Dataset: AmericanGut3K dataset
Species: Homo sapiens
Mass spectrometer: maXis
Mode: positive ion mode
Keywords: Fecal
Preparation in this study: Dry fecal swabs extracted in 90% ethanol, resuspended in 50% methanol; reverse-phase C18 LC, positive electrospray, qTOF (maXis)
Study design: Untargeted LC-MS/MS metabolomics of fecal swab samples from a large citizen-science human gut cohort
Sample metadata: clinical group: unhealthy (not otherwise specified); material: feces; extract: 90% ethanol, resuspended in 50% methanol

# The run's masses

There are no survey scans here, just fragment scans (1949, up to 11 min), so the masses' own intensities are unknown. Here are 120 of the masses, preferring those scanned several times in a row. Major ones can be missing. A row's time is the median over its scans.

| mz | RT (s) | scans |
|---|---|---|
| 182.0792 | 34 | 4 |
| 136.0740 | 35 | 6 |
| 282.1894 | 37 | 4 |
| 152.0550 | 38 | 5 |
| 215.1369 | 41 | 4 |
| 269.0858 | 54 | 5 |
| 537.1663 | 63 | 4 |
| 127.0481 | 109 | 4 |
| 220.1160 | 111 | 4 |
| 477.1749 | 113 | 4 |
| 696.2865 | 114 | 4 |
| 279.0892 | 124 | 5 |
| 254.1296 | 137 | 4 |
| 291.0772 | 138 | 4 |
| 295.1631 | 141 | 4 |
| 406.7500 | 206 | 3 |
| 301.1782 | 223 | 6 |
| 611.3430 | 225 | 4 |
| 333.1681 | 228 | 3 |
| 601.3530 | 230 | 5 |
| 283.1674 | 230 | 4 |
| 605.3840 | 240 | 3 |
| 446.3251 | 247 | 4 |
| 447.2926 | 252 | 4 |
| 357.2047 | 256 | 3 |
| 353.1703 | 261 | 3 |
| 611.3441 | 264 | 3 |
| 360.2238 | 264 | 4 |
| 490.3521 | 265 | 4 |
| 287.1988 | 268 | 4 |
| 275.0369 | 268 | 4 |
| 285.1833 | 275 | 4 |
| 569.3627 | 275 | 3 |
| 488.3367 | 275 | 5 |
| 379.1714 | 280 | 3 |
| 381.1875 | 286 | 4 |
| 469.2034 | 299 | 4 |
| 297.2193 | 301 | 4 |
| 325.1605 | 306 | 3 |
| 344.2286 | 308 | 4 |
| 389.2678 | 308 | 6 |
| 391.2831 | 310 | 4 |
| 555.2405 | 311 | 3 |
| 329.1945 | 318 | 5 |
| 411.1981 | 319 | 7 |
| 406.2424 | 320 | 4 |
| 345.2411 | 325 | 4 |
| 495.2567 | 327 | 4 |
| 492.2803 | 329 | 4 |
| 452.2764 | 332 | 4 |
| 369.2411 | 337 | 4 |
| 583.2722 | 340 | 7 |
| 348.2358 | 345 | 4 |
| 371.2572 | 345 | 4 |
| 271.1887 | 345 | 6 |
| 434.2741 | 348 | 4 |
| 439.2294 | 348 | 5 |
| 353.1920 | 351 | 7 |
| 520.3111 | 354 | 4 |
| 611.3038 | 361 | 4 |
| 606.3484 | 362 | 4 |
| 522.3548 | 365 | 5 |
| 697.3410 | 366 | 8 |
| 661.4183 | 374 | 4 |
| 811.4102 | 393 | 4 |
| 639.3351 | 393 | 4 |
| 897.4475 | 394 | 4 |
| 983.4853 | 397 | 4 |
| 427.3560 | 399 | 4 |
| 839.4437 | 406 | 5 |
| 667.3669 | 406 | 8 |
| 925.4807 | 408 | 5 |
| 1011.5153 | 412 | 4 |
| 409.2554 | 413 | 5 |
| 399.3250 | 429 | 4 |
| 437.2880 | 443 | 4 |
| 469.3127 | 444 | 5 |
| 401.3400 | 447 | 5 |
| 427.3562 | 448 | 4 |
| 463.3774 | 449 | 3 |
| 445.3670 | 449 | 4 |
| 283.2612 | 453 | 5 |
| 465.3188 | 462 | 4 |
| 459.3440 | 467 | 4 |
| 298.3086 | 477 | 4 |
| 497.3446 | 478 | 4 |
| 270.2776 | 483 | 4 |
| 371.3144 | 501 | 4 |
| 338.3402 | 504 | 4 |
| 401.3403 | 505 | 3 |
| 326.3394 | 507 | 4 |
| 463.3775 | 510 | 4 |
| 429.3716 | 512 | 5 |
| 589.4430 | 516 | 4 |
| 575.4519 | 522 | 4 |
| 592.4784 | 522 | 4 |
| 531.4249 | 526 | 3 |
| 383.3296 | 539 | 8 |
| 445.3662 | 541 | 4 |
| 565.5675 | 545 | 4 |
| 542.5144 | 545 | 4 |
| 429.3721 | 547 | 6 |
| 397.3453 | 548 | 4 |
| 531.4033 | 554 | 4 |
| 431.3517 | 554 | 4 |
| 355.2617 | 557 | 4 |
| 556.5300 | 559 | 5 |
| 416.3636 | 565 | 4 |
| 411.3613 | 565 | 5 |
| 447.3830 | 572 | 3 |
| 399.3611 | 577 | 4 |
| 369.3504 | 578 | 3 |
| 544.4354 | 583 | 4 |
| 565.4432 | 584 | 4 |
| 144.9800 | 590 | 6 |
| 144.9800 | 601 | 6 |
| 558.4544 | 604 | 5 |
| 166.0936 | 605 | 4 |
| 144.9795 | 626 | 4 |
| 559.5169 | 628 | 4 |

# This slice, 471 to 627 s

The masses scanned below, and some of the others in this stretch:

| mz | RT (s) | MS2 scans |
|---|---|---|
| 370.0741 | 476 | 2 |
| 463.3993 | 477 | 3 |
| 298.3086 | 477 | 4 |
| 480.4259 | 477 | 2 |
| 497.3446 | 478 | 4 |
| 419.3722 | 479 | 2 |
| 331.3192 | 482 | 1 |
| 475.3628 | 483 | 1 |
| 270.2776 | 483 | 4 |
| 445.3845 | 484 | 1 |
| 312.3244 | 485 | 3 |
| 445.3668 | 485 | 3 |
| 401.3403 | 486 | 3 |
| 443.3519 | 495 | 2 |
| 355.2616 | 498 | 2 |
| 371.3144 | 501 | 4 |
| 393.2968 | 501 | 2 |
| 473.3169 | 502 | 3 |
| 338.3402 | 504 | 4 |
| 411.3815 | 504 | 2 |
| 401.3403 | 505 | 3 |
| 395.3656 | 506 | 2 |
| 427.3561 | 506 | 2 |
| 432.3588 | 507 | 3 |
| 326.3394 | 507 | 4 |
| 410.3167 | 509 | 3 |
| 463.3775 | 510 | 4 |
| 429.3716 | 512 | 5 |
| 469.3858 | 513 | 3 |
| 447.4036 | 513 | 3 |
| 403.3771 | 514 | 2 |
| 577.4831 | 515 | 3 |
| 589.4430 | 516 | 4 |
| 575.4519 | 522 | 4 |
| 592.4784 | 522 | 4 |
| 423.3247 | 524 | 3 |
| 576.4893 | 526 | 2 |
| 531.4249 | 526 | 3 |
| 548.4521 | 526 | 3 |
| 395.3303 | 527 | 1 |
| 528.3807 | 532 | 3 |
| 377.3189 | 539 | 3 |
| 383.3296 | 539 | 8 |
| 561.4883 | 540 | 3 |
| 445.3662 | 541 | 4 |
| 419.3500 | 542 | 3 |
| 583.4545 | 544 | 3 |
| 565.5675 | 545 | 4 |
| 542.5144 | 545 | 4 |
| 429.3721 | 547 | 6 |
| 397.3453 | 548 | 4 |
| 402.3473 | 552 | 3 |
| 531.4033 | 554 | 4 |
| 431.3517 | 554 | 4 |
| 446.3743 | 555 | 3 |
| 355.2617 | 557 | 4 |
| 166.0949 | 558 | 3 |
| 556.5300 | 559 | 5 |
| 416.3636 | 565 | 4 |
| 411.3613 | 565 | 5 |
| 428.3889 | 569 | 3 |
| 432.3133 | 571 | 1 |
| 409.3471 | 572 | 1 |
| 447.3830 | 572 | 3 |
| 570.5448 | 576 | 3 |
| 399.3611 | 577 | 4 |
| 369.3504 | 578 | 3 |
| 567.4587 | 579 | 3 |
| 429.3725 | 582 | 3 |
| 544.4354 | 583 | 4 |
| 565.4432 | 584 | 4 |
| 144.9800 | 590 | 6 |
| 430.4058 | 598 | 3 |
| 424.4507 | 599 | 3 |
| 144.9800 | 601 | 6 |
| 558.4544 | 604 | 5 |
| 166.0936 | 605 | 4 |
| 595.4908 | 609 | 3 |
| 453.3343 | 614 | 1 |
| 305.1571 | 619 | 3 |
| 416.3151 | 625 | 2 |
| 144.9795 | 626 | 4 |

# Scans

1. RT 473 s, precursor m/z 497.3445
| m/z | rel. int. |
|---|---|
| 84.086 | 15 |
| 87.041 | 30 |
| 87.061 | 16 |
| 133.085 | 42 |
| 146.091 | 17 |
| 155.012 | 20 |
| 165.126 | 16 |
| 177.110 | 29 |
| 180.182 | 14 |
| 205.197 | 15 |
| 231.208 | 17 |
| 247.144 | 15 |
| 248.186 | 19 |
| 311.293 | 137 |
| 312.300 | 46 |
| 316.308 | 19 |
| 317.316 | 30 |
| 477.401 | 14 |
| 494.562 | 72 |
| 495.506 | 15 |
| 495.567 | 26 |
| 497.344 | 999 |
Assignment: Best ion formula, uncertain: C28H49O7+. A better scan would help confirm this.

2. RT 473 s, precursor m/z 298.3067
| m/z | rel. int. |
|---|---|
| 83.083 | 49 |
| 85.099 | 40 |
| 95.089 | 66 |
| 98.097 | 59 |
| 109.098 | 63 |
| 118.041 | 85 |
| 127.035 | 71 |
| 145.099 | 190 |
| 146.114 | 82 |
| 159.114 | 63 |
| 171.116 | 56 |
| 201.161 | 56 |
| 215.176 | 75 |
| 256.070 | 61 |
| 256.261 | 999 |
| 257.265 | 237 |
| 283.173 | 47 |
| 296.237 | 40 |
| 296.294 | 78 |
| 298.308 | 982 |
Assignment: C19H40NO+; most likely C19H39NO as [M+H]+. No structure assigned. A better scan would help confirm this.
Ranked candidates for C19H39NO [M+H]+: Hexadecanoic acid propylamide, CCCCCCCCCCCCCCCC(=O)NCCC, p=0.24; Palmitoylisopropylamide, CCCCCCCCCCCCCCCC(=O)NC(C)C, p=0.05; none of these, p=0.71
Peak assignments: 298.308: C19H40NO+ (precursor); 256.261: C16H34NO+; 85.099: C6H13+

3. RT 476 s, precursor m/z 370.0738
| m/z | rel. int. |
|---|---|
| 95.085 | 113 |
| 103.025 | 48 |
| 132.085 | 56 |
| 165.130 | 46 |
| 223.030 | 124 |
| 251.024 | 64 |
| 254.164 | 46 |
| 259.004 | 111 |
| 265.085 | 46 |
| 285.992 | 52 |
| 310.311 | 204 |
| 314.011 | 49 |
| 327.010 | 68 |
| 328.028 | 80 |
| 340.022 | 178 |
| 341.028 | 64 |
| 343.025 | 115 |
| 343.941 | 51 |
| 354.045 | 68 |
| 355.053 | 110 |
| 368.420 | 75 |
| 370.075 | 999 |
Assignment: Losses from the precursor: C4H8 to 314.011. By mass alone: 95.085 C7H11+. Formula: undetermined. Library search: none.

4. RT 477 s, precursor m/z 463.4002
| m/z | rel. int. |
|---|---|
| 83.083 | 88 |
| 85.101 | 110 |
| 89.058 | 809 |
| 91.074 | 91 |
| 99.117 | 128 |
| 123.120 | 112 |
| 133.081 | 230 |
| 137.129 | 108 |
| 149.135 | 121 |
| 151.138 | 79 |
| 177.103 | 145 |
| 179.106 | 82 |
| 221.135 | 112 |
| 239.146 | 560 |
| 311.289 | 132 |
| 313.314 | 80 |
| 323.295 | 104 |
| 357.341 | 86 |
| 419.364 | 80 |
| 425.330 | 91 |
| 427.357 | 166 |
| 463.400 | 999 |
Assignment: By mass alone: 91.074 C4H11O2+, 89.058 C4H9O2+, 85.101 C6H13+. Commonly read as 89.058 (polyethylene glycol unit), though other structures fit. Formula: undetermined. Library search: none.

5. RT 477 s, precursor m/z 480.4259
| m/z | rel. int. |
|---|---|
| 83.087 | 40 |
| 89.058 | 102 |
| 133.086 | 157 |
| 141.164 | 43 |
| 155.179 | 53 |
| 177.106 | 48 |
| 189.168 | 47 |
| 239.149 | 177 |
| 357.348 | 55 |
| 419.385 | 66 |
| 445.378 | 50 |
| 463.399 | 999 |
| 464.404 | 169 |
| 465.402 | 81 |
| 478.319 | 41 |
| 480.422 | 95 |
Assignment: Best ion formula, uncertain: C26H58NO6+. A better scan would help confirm this.

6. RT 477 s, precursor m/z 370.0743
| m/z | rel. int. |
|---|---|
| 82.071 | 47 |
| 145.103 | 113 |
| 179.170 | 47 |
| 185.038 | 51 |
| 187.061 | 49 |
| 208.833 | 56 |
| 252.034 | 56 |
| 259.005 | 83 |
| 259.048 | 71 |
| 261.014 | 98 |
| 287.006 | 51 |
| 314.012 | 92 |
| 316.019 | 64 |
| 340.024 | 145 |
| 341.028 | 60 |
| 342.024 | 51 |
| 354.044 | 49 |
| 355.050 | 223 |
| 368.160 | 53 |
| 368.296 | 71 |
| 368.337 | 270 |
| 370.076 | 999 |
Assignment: Losses from the precursor: C4H8 to 314.012. Formula: undetermined. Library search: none.

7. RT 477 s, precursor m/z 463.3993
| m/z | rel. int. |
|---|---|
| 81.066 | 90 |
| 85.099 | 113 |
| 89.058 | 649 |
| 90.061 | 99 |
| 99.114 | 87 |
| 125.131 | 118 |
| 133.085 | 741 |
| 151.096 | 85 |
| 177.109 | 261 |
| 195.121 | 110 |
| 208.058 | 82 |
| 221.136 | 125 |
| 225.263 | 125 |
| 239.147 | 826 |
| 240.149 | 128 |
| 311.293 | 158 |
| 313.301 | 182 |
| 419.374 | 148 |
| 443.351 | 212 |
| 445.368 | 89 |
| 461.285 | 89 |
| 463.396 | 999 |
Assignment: [M+H]+ of C26H54O6; a weak lead is 2-[2-[2-[2-(2-hexadecoxyethoxy)ethoxy]ethoxy]ethoxy]ethanol, CCCCCCCCCCCCCCCCOCCOCCOCCOCCOCCO or something close to it. Class: Organooxygen compounds.
Ranked candidates for C26H54O6 [M+H]+: 2-[2-[2-[2-(2-hexadecoxyethoxy)ethoxy]ethoxy]ethoxy]ethanol, CCCCCCCCCCCCCCCCOCCOCCOCCOCCOCCO, p=0.42; none of these, p=0.58
Peak assignments: 463.396: C26H55O6+ (precursor); 239.147: C10H23O6+; 195.121: C8H19O5+; 151.096: C6H15O4+; 125.131: C9H17+; 85.099: C6H13+

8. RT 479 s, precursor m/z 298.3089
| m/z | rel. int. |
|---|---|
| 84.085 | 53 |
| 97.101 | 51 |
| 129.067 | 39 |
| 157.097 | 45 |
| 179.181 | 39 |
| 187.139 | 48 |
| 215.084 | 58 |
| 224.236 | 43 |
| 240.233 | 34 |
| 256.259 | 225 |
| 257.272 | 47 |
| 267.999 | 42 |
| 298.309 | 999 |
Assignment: C19H40NO+; most likely C19H39NO as [M+H]+. No structure assigned.

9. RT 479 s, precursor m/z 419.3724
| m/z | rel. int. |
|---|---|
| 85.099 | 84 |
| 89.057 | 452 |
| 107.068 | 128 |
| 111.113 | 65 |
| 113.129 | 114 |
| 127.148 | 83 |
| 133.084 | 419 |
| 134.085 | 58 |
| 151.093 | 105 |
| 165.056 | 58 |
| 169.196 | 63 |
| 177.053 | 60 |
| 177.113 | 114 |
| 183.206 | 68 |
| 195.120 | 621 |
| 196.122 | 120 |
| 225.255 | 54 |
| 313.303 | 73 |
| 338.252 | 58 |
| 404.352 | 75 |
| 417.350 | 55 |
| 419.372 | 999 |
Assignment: By mass alone: 107.068 C4H11O3+, 89.057 C4H9O2+. Commonly read as 89.057 (polyethylene glycol unit), though other structures fit. Ranked ion formulas (unconfirmed): C24H51O5+, score 0.13. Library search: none.

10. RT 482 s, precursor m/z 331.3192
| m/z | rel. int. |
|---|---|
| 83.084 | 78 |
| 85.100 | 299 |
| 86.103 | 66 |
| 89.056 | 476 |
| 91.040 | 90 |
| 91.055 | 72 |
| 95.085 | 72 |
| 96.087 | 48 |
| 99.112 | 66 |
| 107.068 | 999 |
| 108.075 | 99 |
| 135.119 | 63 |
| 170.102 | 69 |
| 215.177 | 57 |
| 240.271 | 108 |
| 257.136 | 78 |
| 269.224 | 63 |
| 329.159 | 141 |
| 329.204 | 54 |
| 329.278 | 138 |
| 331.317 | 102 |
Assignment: C20H43O3+; most likely C20H42O3 as [M+H]+. No structure assigned.
Ranked candidates for C20H42O3 [M+H]+: 2-(2-hexadecoxyethoxy)ethanol, CCCCCCCCCCCCCCCCOCCOCCO, p=0.41; 1-O-hexadecyl-2-O-methyl-glycerol, CCCCCCCCCCCCCCCCOCC(CO)OC, p=0.09; none of these, p=0.50
Peak assignments: 331.317: C20H43O3+ (precursor); 107.068: C4H11O3+; 95.085: C7H11+; 85.100: C6H13+; 83.084: C6H11+

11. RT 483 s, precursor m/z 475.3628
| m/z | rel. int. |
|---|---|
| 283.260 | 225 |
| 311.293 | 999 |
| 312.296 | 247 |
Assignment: [M+H]+ of C26H50O7; probably 2-[2-[2-(2-octadecanoyloxyethoxy)ethoxy]ethoxy]acetic acid, CCCCCCCCCCCCCCCCCC(=O)OCCOCCOCCOCC(=O)O or a near isomer. Class: Carboxylic acids and derivatives.
Peak assignments: 311.293: C20H39O2+; 283.260: C18H35O2+

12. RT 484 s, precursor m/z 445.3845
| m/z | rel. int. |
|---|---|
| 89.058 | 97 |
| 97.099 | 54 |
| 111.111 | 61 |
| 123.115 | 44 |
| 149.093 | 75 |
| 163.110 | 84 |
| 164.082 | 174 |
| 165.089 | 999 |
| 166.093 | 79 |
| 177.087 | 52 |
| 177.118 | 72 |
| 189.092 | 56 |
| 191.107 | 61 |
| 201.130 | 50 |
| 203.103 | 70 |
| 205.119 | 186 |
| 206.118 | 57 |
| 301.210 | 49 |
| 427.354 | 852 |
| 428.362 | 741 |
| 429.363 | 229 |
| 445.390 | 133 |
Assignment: By mass alone: 97.099 C7H13+, 89.058 C4H9O2+. Formula: undetermined. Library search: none.

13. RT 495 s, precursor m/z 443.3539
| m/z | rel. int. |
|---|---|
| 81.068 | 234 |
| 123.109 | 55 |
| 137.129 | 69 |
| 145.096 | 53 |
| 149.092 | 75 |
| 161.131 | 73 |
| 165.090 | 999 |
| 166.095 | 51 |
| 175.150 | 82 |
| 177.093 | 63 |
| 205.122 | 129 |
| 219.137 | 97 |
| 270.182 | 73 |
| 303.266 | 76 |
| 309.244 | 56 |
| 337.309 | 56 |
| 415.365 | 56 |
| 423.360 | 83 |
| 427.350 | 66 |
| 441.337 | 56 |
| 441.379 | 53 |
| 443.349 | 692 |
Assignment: By mass alone: 161.131 C12H17+. Ranked ion formulas (unconfirmed): C26H51O3S+, score 0.24. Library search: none.

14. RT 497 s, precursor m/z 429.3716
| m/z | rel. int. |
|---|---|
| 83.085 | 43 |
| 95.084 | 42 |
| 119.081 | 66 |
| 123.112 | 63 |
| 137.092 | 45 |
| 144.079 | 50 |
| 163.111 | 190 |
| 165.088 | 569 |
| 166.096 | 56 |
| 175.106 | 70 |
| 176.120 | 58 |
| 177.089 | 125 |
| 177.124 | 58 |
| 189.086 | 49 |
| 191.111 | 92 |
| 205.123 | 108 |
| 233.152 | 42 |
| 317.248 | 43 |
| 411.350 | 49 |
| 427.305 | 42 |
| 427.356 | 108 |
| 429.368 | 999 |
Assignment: Best ion formula, uncertain: C29H49O2+.
Peak assignments: 429.368: C29H49O2+ (precursor); 233.152: C15H21O2+; 177.089: C11H13O2+; 165.088: C10H13O2+; 163.111: C11H15O+; 95.084: C7H11+; 83.085: C6H11+

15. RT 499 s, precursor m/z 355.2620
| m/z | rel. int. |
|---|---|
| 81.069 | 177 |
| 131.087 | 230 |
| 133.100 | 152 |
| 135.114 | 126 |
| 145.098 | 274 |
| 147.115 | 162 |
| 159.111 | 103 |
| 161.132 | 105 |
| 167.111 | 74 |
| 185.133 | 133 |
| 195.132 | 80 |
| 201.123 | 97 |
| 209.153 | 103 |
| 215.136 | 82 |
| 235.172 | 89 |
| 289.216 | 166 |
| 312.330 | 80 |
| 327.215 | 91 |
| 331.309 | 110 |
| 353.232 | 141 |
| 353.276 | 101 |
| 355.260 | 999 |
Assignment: Best ion formula, uncertain: C24H35O2+.

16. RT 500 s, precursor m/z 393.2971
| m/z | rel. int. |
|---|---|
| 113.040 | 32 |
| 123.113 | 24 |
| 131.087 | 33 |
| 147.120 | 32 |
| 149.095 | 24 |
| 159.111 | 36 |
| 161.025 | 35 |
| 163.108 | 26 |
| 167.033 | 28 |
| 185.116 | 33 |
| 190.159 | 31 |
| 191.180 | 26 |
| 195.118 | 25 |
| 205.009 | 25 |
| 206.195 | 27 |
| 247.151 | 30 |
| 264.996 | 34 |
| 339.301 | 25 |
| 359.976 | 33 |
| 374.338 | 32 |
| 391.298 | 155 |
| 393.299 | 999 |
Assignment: Best ion formula, uncertain: C24H41O4+. A better scan would help confirm this.

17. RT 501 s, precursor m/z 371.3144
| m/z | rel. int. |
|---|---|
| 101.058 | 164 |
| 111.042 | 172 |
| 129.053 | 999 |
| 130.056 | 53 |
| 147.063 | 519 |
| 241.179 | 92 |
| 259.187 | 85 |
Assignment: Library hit: Di(2-ethylhexyl) adipate; C22H42O4; [M+H]+; CCCCC(CC)COC(=O)CCCCC(=O)OCC(CC)CCCC. Class: Fatty Acyls.
Peak assignments: 241.179: C14H25O3+; 147.063: C6H11O4+; 129.053: C6H9O3+; 111.042: C6H7O2+; 101.058: C5H9O2+

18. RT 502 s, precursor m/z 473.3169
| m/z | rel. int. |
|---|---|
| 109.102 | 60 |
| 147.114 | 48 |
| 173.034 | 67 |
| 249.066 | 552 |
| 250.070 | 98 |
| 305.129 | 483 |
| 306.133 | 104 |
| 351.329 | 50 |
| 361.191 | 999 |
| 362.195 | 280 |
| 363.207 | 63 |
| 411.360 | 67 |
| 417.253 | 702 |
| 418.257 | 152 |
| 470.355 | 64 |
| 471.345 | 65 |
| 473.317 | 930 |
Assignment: Losses from the precursor: C4H8 to 417.253. Ranked ion formulas (unconfirmed): C28H45N2O2S+, score 0.12. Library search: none.

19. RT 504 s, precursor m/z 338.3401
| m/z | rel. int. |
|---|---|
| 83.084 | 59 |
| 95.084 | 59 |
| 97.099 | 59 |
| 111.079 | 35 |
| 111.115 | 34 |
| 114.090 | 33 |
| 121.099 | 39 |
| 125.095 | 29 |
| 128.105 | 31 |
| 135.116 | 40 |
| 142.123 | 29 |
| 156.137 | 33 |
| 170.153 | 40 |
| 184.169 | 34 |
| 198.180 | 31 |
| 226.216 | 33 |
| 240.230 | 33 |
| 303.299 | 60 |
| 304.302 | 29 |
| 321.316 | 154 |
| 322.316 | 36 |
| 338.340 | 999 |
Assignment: The ion is C22H44NO+. Class: Fatty Acyls.
Peak assignments: 338.340: C22H44NO+ (precursor); 303.299: C22H39+; 240.230: C15H30NO+; 170.153: C10H20NO+; 156.137: C9H18NO+; 135.116: C10H15+; 128.105: C7H14NO+; 125.095: C8H13O+; 121.099: C9H13+; 114.090: C6H12NO+; 111.115: C8H15+; 111.079: C7H11O+; 97.099: C7H13+; 95.084: C7H11+; 83.084: C6H11+

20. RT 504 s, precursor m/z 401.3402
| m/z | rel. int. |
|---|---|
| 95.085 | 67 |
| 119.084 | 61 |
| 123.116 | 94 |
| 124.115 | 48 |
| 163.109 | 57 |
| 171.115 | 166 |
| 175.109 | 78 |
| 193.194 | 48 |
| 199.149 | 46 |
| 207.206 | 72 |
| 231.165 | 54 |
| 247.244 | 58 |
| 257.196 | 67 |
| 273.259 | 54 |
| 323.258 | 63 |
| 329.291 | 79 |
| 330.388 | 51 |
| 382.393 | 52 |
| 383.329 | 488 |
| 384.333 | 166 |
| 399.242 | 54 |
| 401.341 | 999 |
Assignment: Losses from the precursor: H2O to 383.329. Ranked ion formulas (unconfirmed): C27H45O2+, score 0.93. If C27H45O2+: assigned ions: 383.329 C27H43O+, 193.194 C14H25+, 175.109 C12H15O+, 171.115 C13H15+, 163.109 C11H15O+, 123.116 C9H15+, 119.084 C9H11+, 95.085 C7H11+. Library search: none.

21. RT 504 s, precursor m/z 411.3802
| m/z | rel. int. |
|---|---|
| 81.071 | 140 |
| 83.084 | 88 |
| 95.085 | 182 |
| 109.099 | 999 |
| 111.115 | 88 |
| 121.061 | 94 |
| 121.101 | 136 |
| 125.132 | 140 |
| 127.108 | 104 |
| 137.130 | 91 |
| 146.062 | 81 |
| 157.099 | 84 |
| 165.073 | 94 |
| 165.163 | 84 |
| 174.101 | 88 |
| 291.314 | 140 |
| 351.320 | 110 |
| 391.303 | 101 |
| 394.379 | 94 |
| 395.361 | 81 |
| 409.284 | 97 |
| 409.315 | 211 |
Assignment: Best ion formula, uncertain: C26H51O3+.
Peak assignments: 351.320: C23H43O2+; 165.163: C12H21+; 137.130: C10H17+; 121.101: C9H13+; 111.115: C8H15+; 109.099: C8H13+; 95.085: C7H11+; 83.084: C6H11+

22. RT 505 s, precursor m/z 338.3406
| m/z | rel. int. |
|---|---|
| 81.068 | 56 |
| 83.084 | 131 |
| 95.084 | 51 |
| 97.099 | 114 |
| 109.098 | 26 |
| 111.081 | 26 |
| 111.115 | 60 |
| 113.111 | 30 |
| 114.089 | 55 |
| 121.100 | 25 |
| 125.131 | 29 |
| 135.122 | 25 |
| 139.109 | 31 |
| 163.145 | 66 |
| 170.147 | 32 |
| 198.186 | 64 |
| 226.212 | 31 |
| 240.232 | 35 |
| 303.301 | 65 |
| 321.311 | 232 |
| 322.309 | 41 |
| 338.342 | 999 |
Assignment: Losses from the precursor: NH3 to 321.311, H2O + NH3 to 303.301. Ranked ion formulas (unconfirmed): C22H44NO+, score 0.88. If right, neutral C22H43NO, [M+H]+. If C22H44NO+: fragment formulas: 322.309 C21H40NO+, 321.311 C22H41O+, 303.301 C22H39+, 226.212 C14H28NO+, 163.145 C12H19+, 125.131 C9H17+, 121.100 C9H13+, 114.089 C6H12NO+, 111.115 C8H15+, 97.099 C7H13+, 95.084 C7H11+, 83.084 C6H11+, 81.068 C6H9+. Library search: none.

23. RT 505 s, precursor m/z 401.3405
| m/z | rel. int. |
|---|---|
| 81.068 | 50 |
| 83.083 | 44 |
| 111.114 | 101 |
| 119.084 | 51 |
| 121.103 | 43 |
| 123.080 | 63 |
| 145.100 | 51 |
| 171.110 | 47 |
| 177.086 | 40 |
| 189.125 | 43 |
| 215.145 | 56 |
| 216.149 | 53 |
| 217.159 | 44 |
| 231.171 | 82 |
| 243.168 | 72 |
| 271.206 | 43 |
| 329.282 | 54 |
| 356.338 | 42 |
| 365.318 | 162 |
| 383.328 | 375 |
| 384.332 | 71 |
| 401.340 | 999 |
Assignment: C27H45O2+; most likely C27H44O2 as [M+H]+. No structure assigned. Class: Steroids and steroid derivatives.
Ranked candidates for C27H44O2 [M+H]+: 7-alpha-hydroxy-4-cholesten-3-one, CC(C)CCCC(C)C1CCC2C3C(O)CC4=CC(=O)CCC4(C)C3CCC12C, p=0.36; 5alpha-Cholestane-3,6-dione, CC(C)CCCC(C)C1CCC2C3CC(=O)C4CC(=O)CCC4(C)C3CCC12C, p=0.15; CC(C)CCCC(C)C1CC(O)C2C3=CCC4CC(=O)CCC4(C)C3CCC12C, p=0.07; 7-Dehydrocholesterol 5,6-oxide, CC(C)CCCC(C)C1CCC2C3=CC4OC45CC(O)CCC5(C)C3CCC21C, p=0.06; CC(C)CCCC(C)C1CCC2C3CC4=C5CC(O)CC(O4)C5(C)C3CCC12C, p=0.04; none of these, p=0.32
Peak assignments: 401.340: C27H45O2+ (precursor); 383.328: C27H43O+; 365.318: C27H41+; 329.282: C23H37O+; 231.171: C16H23O+; 189.125: C13H17O+; 145.100: C11H13+; 123.080: C8H11O+; 119.084: C9H11+; 83.083: C6H11+; 81.068: C6H9+

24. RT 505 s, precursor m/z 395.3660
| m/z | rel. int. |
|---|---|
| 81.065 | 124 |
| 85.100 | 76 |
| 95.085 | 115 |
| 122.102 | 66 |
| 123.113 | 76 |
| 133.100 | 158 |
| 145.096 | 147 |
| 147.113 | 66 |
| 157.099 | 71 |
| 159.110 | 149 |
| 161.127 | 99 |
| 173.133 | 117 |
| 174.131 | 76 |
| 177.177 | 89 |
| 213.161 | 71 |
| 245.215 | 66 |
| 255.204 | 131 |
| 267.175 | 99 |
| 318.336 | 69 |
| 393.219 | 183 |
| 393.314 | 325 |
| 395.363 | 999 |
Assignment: The ion is C29H47+. A better scan would help confirm this.

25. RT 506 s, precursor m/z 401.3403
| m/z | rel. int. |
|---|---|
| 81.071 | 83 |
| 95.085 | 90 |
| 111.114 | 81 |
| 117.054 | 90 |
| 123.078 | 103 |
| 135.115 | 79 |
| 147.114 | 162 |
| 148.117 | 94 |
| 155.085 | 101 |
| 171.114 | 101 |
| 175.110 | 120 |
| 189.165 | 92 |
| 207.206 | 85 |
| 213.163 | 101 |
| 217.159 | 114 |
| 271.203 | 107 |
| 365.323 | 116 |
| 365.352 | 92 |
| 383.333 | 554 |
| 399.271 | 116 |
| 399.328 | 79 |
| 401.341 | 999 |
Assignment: By mass alone: 155.085 C12H11+, 135.115 C10H15+, 117.054 C5H9O3+, 111.114 C8H15+, 95.085 C7H11+. Formula: undetermined. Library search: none.

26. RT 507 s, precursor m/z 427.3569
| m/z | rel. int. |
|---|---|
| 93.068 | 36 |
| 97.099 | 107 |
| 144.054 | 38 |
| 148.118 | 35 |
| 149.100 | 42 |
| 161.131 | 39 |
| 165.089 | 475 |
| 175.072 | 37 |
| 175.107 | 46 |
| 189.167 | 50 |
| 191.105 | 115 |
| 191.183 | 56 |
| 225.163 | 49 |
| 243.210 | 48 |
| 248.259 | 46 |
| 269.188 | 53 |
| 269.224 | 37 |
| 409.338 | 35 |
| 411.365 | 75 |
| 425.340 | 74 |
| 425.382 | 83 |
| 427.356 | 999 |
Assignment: By mass alone: 161.131 C12H17+, 97.099 C7H13+. Ranked ion formulas (unconfirmed): C29H47O2+, score 0.18. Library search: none.

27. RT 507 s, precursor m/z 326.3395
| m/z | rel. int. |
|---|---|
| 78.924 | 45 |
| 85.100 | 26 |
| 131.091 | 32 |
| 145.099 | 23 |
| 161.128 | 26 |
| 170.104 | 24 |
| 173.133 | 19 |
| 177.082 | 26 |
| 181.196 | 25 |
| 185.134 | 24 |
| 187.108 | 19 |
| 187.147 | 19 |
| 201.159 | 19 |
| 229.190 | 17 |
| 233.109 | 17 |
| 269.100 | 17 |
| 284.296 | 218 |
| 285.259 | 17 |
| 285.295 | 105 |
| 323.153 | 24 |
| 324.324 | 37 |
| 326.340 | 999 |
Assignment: Best ion formula, uncertain: C21H44NO+. A better scan would help confirm this.

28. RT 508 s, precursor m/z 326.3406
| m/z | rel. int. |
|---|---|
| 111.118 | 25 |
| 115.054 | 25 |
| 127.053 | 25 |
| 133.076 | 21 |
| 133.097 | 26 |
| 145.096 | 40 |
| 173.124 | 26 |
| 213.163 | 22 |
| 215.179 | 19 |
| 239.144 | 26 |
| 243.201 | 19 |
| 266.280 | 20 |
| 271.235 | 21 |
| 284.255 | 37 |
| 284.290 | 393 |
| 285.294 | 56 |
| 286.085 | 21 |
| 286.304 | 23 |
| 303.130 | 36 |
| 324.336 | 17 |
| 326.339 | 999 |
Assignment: The ion is C21H44NO+. A better scan would help confirm this.
Ranked candidates for C21H43NO [M+H]+: N-propan-2-yloctadecanamide, CCCCCCCCCCCCCCCCCC(=O)NC(C)C, p=0.10; 16-methyl-N-propan-2-ylheptadecanamide, CC(C)CCCCCCCCCCCCCCC(=O)NC(C)C, p=0.05; none of these, p=0.85
Peak assignments: 284.290: C18H38NO+; 266.280: C18H36N+

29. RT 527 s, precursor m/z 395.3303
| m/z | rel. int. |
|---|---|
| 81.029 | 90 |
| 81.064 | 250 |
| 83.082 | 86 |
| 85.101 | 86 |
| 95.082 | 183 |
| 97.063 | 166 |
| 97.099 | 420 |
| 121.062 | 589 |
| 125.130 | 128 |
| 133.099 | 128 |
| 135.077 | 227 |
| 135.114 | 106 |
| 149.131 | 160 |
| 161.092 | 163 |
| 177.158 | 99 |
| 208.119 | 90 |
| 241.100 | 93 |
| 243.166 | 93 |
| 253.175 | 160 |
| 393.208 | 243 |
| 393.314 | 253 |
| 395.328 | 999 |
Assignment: Best ion formula, uncertain: C28H43O+. This spectrum alone may not be enough to confirm it.

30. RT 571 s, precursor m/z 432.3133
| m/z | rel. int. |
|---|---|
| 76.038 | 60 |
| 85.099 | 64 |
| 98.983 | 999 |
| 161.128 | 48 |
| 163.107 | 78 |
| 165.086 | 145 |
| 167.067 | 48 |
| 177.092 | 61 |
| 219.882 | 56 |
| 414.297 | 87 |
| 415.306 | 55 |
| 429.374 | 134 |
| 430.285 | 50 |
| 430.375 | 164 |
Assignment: By mass alone: 85.099 C6H13+, 76.038 C2H6NO2+. Formula: undetermined. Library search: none.

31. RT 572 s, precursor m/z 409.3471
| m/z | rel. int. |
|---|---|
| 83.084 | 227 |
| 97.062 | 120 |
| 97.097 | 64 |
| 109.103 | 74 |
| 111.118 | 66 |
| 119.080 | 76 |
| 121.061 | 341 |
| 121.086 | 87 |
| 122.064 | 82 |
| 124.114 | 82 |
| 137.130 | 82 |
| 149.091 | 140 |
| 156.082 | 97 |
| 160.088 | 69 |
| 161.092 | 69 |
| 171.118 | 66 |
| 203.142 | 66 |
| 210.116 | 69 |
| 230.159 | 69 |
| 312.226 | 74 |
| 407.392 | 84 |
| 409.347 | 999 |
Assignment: By mass alone: 83.084 C6H11+. Formula: undetermined. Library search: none.

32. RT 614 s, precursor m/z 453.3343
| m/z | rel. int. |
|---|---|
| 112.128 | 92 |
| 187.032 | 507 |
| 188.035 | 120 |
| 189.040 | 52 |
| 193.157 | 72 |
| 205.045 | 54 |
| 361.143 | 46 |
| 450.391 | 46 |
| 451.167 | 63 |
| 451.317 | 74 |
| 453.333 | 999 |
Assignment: Best ion formula, uncertain: C30H45O3+. A better scan would help confirm this.

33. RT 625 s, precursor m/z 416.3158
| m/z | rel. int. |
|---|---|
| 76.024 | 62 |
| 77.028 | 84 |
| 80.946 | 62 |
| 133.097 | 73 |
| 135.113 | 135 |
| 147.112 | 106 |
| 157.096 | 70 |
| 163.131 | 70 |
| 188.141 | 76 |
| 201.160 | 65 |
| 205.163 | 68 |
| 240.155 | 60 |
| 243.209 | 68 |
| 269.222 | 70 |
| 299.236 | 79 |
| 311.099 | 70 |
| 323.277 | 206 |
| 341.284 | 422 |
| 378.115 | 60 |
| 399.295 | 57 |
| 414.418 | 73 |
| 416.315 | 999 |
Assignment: The ion is C26H42NO3+. A better scan would help confirm this.

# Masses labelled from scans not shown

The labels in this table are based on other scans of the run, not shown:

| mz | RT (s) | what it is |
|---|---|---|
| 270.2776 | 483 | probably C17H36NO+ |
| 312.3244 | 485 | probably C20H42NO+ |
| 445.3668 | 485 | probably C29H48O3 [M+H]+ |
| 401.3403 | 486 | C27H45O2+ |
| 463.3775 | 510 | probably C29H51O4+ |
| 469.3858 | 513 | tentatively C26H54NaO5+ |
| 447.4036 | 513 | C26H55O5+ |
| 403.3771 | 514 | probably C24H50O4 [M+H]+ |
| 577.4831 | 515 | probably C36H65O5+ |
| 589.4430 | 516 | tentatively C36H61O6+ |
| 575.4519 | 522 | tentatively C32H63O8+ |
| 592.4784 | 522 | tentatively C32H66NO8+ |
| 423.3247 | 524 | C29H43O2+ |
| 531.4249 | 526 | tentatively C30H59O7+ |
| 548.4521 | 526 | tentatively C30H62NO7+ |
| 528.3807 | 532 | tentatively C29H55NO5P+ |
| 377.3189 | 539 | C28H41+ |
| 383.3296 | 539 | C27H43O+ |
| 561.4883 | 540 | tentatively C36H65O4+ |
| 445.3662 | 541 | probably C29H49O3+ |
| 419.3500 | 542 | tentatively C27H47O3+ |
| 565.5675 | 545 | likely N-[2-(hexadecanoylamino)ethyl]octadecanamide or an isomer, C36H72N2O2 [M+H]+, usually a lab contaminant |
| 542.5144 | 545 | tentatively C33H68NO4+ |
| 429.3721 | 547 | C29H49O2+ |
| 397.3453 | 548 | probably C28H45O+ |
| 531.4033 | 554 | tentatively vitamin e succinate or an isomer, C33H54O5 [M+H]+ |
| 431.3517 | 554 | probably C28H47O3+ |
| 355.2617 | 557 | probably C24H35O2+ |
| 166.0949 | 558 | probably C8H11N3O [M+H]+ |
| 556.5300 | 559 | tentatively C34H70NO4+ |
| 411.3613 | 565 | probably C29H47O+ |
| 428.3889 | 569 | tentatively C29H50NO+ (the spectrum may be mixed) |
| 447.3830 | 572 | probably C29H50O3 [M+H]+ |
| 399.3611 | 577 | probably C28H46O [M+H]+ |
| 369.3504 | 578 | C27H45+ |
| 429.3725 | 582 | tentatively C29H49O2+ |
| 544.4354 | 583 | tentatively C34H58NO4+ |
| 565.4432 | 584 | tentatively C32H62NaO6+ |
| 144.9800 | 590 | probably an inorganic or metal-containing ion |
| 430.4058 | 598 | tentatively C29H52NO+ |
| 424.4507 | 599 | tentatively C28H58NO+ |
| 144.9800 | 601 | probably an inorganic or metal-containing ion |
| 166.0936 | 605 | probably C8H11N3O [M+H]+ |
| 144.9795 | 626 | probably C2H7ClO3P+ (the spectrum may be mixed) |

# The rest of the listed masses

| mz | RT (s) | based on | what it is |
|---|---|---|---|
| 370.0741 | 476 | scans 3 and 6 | unknown |
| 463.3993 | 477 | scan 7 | tentatively 2-[2-[2-[2-(2-hexadecoxyethoxy)ethoxy]ethoxy]ethoxy]ethanol or an isomer, C26H54O6 [M+H]+, usually a lab contaminant |
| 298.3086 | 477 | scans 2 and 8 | probably C19H39NO [M+H]+ |
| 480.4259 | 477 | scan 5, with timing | probably [M+NH4]+ of the molecule that gives 463.3993 (C26H54O6), usually a lab contaminant |
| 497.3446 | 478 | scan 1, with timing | tentatively C28H49O7+, though it may just be [M+Na]+ of the molecule that gives 475.3628 (C26H50O7), usually a lab contaminant |
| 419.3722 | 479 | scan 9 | unknown |
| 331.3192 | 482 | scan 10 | probably C20H42O3 [M+H]+ |
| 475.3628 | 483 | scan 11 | likely 2-[2-[2-(2-octadecanoyloxyethoxy)ethoxy]ethoxy]acetic acid or an isomer, C26H50O7 [M+H]+, usually a lab contaminant |
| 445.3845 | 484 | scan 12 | unknown |
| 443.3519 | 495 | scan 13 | unknown |
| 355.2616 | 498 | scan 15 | tentatively C24H35O2+ |
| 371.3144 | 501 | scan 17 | putatively Di(2-ethylhexyl) adipate, C22H42O4 [M+H]+, usually a lab contaminant |
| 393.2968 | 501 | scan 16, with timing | tentatively C24H41O4+, though it may just be [M+Na]+ of the molecule that gives 371.3144 (putatively Di(2-ethylhexyl) adipate), usually a lab contaminant |
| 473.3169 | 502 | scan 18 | unknown |
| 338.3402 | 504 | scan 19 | C22H44NO+ |
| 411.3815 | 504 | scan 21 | tentatively C26H51O3+ |
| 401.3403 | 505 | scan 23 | probably C27H44O2 [M+H]+ |
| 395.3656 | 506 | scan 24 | probably C29H47+ |
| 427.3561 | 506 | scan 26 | unknown |
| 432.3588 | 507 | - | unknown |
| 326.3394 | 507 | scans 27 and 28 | tentatively C21H44NO+ |
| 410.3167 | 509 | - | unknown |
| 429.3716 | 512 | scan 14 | tentatively C29H49O2+ |
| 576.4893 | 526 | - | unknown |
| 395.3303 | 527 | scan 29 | tentatively C28H43O+ |
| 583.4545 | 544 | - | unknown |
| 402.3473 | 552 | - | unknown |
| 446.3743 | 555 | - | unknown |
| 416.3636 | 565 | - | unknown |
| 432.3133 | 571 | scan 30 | unknown |
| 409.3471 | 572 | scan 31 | unknown |
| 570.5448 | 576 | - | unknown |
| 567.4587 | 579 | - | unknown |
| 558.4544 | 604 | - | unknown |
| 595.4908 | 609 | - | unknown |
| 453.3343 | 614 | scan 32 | tentatively C30H45O3+ |
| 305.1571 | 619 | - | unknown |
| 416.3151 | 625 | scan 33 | probably C26H42NO3+ |

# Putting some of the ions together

- At 477 s, 2 masses probably come from one molecule, tentatively 2-[2-[2-[2-(2-hexadecoxyethoxy)ethoxy]ethoxy]ethoxy]ethanol or an isomer (C26H54O6), usually a lab contaminant: 463.3993 [M+H]+ and 480.4259 [M+NH4]+.